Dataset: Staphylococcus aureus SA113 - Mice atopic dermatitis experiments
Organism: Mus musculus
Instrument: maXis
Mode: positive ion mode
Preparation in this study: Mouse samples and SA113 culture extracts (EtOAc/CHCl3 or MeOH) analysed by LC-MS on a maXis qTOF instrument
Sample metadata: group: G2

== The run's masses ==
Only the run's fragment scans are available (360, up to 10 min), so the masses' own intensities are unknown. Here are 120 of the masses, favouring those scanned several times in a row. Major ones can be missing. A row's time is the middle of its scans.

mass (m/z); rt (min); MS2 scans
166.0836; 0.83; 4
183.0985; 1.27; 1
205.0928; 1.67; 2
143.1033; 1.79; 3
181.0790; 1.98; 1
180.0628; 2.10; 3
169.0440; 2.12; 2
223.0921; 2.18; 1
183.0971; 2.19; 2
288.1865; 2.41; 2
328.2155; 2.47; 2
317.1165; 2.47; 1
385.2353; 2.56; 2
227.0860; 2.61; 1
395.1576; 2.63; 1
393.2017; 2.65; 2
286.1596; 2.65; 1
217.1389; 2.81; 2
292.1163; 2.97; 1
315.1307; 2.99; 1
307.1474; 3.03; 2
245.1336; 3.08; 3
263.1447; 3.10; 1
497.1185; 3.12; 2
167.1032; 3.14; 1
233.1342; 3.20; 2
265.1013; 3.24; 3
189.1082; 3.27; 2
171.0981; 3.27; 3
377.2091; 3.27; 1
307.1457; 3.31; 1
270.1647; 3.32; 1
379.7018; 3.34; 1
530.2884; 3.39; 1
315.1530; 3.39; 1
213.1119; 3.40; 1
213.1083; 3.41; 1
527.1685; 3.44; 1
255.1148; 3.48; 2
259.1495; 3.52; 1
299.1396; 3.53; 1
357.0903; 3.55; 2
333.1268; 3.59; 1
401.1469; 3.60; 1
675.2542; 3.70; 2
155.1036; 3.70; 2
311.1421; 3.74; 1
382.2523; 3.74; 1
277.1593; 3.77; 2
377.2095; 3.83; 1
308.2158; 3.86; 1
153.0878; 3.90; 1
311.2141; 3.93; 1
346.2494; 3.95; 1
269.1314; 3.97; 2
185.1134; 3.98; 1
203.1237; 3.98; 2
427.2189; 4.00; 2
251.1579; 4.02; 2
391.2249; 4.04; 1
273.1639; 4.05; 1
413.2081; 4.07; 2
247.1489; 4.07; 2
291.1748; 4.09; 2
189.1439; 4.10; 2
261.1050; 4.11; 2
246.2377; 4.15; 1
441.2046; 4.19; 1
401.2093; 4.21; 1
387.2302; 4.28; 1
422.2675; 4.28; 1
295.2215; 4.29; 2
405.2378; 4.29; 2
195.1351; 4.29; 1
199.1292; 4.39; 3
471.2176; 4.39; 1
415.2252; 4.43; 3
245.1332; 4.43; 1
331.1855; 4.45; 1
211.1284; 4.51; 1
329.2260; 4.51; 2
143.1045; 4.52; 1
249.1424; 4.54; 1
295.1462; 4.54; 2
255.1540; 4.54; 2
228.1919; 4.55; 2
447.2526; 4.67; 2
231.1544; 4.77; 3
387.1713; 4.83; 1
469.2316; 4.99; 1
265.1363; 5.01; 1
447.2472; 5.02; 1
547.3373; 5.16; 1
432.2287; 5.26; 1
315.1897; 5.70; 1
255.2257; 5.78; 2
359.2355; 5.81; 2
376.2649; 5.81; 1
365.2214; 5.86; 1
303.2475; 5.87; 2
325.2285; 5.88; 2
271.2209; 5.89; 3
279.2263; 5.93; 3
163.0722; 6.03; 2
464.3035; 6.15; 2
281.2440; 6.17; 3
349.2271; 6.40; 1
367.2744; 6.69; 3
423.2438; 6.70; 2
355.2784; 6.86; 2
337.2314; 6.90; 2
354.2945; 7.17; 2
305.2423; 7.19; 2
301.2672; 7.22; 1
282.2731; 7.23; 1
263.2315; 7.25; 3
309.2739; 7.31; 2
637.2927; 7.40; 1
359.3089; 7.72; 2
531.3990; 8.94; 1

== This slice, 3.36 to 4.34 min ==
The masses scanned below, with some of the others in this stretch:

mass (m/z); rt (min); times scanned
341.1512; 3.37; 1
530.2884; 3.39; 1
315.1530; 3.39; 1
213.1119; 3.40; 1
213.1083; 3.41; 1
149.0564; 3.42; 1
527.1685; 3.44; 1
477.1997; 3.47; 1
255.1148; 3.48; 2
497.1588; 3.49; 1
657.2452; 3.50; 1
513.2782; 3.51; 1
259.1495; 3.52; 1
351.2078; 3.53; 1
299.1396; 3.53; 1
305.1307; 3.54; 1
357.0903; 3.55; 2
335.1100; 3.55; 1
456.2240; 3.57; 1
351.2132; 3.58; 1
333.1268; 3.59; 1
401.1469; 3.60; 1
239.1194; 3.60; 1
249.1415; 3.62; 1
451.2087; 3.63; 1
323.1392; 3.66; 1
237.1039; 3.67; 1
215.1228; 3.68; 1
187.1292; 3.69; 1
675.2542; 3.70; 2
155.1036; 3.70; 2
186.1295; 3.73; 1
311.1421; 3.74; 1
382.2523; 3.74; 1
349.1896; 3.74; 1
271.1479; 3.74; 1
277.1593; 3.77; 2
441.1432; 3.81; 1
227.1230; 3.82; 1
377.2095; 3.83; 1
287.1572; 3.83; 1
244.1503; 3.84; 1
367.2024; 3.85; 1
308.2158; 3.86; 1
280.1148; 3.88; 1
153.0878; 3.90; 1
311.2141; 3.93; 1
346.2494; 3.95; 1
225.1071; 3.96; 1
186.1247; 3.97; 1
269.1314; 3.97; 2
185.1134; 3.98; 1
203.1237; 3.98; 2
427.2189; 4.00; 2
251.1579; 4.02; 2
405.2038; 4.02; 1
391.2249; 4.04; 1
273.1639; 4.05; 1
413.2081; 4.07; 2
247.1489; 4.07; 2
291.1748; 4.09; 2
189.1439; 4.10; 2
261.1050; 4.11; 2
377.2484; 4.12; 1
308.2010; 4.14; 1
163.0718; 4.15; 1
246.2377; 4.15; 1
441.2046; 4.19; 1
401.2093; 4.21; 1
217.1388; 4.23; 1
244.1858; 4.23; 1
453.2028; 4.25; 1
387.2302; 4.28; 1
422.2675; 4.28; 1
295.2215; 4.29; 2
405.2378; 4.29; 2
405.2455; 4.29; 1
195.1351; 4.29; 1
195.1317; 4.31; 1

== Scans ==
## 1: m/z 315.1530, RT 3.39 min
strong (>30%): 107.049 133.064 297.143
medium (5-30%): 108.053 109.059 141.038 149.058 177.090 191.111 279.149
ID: Precursor loses H2O to 297.143. Ranked ion formulas (unconfirmed): C14H23N2O6+, score 0.69. The first would be C14H22N2O6 as [M+H]+. Assuming C14H23N2O6+: assigned ions: 297.143 C14H21N2O5+, 177.090 C11H13O2+, 133.064 C9H9O+, 107.049 C7H7O+.

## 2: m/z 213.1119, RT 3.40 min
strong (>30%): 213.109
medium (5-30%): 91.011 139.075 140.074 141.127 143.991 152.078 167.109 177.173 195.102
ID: Precursor loses H2O to 195.102, CH2O2 to 167.109.

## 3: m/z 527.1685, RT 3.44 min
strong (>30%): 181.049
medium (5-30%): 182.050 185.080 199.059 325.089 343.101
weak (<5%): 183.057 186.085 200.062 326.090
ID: [M+H]+ of C24H30O13; a weak lead is COc1cc(C(=O)OCC2OC(Oc3cc(OC)c(OC)c(OC)c3)C(O)C(O)C2O)cc(OC)c1O or something close to it. Likely class: Tannins.
Ranked candidates for C24H30O13 [M+H]+: COc1cc(C(=O)OCC2OC(Oc3cc(OC)c(OC)c(OC)c3)C(O)C(O)C2O)cc(OC)c1O, p=0.12; COc1cc(OC)c(OC2OC(COC(=O)c3cc(OC)c(O)c(OC)c3)C(O)C(O)C2O)c(OC)c1 (in silico), p=0.04; something else, p=0.84
Fragment ions: 181.049 C9H9O4+; 185.080 C9H13O4+; 199.059 C9H11O5+; 325.089 C15H17O8+; 343.101 C15H19O9+

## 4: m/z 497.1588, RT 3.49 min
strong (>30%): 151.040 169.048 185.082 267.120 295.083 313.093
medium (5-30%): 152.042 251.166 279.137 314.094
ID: Tentative composition C23H29O12+.
Ranked candidates for C23H28O12 [M+H]+: COc1cc(C(=O)OCC2OC(Oc3cc(OC)c(OC)c(OC)c3)C(O)C(O)C2O)ccc1O, p=0.14; something else, p=0.86
Fragment ions: 151.040 C8H7O3+; 169.048 C8H9O4+; 185.082 C9H13O4+; 251.166 C15H23O3+; 267.120 C21H15+; 279.137 C19H19O2+; 295.083 C14H15O7+; 313.093 C14H17O8+

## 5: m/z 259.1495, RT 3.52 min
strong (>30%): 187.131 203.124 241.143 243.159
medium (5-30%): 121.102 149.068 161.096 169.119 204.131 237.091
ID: By mass alone: 121.102 C9H13+.

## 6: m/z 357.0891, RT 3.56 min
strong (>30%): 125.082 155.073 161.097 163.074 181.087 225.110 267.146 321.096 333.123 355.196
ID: Not annotated.

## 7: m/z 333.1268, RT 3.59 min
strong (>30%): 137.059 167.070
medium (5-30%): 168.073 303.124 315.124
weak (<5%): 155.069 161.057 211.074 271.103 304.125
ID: The ion at 167.070 would be the monomer if this is a proton-bound dimer. Ranked ion formulas (unconfirmed): C13H21N2O8+, score 0.23.

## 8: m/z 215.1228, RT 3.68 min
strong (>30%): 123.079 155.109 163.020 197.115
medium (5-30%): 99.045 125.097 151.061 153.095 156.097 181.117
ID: Precursor loses H2O to 197.115.

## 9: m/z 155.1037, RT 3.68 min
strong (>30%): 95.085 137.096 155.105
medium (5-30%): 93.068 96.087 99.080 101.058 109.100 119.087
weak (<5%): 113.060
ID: Precursor loses CH2O2 to 109.100, C2H4O2 to 95.085.

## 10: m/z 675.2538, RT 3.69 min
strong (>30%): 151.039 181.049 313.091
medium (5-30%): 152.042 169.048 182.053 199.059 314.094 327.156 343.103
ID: [M+H]+ of C34H42O14; a weak lead is COc1cc(CC(CO)C(CO)Cc2ccc(OC3OC(COC(=O)c4ccc(O)c(OC)c4)C(O)C(O)C3O)c(OC)c2)ccc1O or something close to it. Likely class: Lignan glycosides.
Fragment ions: 151.039 C8H7O3+; 181.049 C9H9O4+; 199.059 C9H11O5+; 313.091 C14H17O8+; 343.103 C15H19O9+

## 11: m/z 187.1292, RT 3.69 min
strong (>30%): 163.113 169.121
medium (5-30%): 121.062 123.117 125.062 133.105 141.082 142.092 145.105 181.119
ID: Precursor loses H2O to 169.121.

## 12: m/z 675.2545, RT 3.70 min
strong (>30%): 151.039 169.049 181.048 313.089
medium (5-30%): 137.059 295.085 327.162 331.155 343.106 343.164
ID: [M+H]+ of C34H42O14; a weak lead is COc1cc(CC(CO)C(CO)Cc2ccc(OC3OC(COC(=O)c4ccc(O)c(OC)c4)C(O)C(O)C3O)c(OC)c2)ccc1O or something close to it. Likely class: Lignan glycosides.
Fragment ions: 137.059 C8H9O2+; 151.039 C8H7O3+; 169.049 C8H9O4+; 295.085 C14H15O7+; 331.155 C19H23O5+; 343.106 C15H19O9+; 343.164 C13H27O10+

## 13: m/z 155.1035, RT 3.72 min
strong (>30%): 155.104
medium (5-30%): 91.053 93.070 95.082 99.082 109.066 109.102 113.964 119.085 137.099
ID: Precursor loses 2 H2O to 119.085.

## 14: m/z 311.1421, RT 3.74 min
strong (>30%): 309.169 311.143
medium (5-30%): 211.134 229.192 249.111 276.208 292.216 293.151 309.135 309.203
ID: No confident match or formula.

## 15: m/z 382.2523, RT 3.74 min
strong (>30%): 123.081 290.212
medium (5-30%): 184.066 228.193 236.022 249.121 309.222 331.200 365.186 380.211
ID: Ranked ion formulas (unconfirmed): C20H36N3O2S+, score 0.12.

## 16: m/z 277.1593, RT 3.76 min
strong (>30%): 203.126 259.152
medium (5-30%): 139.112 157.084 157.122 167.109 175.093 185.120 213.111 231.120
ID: Precursor loses H2O to 259.152, C2H6O to 231.120.

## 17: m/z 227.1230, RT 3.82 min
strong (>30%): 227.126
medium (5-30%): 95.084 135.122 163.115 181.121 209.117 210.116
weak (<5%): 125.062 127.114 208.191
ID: Precursor loses CH2O2 to 181.121, C5H8O4 to 95.084.

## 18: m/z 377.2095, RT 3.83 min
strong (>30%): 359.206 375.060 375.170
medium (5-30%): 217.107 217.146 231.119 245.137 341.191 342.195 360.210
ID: Precursor loses 2 H2O to 341.191.

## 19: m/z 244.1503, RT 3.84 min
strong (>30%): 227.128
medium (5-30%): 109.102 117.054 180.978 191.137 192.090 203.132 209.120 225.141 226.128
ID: Precursor loses NH3 to 227.128. By mass alone: 109.102 C8H13+. Ranked ion formulas (unconfirmed): C12H22NO4+, score 0.31.

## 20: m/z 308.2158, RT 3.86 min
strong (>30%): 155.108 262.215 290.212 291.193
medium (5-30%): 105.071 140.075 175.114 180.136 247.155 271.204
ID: Precursor loses NH3 to 291.193, CH2O2 to 262.215.

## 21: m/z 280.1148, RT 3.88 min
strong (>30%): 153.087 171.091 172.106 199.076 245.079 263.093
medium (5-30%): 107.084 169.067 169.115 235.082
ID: Precursor loses NH3 to 263.093, H2O + NH3 to 245.079.

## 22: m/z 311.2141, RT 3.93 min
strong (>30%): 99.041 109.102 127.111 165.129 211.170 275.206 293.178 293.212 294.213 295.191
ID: By mass alone: 109.102 C8H13+.

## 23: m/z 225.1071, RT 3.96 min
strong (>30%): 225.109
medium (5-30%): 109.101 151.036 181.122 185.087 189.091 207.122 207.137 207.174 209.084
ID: Ion formula C10H18NaO4+; adduct and structure open. This ion alone may not settle the call.

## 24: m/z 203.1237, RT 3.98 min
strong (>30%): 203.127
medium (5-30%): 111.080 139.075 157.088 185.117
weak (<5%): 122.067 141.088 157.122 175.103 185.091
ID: Precursor loses CH2O2 to 157.122.

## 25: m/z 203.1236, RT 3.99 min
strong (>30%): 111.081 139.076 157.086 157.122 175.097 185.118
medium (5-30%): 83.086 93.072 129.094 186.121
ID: C10H19O4+; most likely C10H18O4 as [M+H]+. No structure assigned.
Fragment ions: 83.086 C6H11+; 111.081 C7H11O+; 139.076 C8H11O2+; 157.086 C8H13O3+; 157.122 C9H17O2+; 175.097 C8H15O4+; 185.118 C10H17O3+

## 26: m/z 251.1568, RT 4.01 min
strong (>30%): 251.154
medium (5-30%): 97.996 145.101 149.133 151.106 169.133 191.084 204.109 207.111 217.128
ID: No annotation.

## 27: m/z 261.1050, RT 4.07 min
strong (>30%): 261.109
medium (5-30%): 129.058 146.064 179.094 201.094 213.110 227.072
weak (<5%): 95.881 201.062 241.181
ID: Tentative composition C13H18NaO4+. This ion alone may not settle the call.

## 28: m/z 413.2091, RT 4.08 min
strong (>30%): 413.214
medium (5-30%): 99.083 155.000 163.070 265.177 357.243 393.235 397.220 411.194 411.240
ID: Ion formula C19H34NaO8+; adduct and structure open. This ion alone may not settle the call.

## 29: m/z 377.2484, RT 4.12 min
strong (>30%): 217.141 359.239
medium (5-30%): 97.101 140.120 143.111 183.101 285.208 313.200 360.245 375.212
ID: Precursor loses H2O to 359.239. By mass alone: 97.101 C7H13+.

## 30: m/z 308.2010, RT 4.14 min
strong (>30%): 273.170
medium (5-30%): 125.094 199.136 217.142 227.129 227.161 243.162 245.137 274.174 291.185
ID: Precursor loses C3H9NO2 to 217.142. Ranked ion formulas (unconfirmed): C18H30NOS+, score 0.24.

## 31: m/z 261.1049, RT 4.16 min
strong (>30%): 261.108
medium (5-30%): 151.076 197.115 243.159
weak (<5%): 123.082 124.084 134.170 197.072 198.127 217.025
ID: Ion formula C13H18NaO4+; adduct and structure open. This ion alone may not settle the call.

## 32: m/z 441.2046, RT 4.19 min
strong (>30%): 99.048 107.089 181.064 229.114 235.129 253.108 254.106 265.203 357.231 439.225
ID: Tentative composition C20H34NaO9+. This ion alone may not settle the call.

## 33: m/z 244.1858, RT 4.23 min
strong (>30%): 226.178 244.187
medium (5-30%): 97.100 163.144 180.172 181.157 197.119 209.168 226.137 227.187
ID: Precursor loses H2O to 226.178, CH2O2 + H2O to 180.172. By mass alone: 97.100 C7H13+.

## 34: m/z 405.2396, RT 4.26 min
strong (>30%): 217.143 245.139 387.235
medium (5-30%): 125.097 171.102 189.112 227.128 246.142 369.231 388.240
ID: Precursor loses H2O to 387.235. Ranked ion formulas (unconfirmed): C19H37N2O5S+, score 0.14.

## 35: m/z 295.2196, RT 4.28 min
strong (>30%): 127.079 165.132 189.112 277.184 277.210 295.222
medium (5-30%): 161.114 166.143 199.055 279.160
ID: Precursor loses H2O to 277.210.

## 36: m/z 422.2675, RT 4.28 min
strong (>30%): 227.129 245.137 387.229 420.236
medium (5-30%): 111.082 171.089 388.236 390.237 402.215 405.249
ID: Tentative composition C21H38F2NO5+.

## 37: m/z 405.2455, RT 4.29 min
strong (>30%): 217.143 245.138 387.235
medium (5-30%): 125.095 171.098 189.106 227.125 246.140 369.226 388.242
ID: Tentative composition C20H37O8+.
Fragment ions: 217.143 C11H21O4+; 245.138 C12H21O5+; 369.226 C20H33O6+; 387.235 C20H35O7+

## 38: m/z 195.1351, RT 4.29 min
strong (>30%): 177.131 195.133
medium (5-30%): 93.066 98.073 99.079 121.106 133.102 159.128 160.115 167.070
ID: No confident match or formula.

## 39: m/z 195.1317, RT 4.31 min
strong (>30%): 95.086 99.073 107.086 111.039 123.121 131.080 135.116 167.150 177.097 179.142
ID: Unknown.

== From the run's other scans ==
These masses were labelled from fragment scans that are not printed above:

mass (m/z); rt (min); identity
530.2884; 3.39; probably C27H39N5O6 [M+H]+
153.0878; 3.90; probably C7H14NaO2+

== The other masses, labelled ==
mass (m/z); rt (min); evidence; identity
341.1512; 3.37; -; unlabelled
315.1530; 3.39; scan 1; unlabelled
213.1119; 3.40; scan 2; unlabelled
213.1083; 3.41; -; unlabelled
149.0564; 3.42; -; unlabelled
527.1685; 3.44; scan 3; tentatively COc1cc(C(=O)OCC2OC(Oc3cc(OC)c(OC)c(OC)c3)C(O)C(O)C2O)cc(OC)c1O or an isomer, C24H30O13 [M+H]+
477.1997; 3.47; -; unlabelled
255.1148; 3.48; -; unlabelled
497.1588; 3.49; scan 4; tentatively C23H29O12+
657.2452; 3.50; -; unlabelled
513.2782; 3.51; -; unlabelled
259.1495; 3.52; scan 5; unlabelled
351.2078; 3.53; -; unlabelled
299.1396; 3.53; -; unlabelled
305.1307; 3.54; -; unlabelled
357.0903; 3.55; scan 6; unlabelled
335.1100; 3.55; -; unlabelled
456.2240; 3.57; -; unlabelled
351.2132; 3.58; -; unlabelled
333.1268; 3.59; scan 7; unlabelled
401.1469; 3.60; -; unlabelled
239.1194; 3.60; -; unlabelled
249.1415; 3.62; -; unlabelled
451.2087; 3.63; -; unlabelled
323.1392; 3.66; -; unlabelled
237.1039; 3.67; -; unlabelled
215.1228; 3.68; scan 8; unlabelled
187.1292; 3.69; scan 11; unlabelled
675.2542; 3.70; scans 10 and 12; tentatively COc1cc(CC(CO)C(CO)Cc2ccc(OC3OC(COC(=O)c4ccc(O)c(OC)c4)C(O)C(O)C3O)c(OC)c2)ccc1O or an isomer, C34H42O14 [M+H]+
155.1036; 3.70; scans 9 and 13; unlabelled
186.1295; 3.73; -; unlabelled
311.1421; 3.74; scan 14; unlabelled
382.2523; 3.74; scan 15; unlabelled
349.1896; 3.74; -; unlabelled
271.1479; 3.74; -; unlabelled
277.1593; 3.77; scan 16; unlabelled
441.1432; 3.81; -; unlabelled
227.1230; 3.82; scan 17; unlabelled
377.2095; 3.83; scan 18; unlabelled
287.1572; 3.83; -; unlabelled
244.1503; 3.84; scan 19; unlabelled
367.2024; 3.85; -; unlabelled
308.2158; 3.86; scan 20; unlabelled
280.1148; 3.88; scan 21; unlabelled
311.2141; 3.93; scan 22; unlabelled
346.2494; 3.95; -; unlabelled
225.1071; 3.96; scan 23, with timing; probably [M+Na]+ of the molecule that gives 203.1237 (C10H18O4)
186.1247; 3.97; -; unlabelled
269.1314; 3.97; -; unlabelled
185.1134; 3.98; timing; probably [M+H-H2O]+ of the molecule that gives 203.1237 (C10H18O4)
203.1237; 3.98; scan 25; probably C10H18O4 [M+H]+
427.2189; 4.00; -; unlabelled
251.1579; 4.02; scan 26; unlabelled
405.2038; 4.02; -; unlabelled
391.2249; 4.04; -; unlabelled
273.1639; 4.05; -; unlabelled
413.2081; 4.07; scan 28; probably C19H34NaO8+
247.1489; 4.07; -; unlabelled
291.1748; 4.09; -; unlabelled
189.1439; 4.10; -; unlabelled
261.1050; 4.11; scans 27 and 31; tentatively C13H18NaO4+
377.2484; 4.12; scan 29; unlabelled
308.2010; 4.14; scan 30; unlabelled
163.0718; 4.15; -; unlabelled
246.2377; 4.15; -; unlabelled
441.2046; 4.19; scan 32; tentatively C20H34NaO9+
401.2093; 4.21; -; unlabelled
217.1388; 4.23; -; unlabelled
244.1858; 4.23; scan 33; unlabelled
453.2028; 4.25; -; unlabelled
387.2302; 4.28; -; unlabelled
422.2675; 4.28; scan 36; tentatively C21H38F2NO5+
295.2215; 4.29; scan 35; unlabelled
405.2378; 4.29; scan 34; unlabelled
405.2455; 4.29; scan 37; tentatively C20H37O8+
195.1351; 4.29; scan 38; unlabelled
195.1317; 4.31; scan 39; unlabelled

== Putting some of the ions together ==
- At 3.98 min, 3 masses probably come from one molecule, C10H18O4: 203.1237 [M+H]+, 225.1071 [M+Na]+ and 185.1134 [M+H-H2O]+.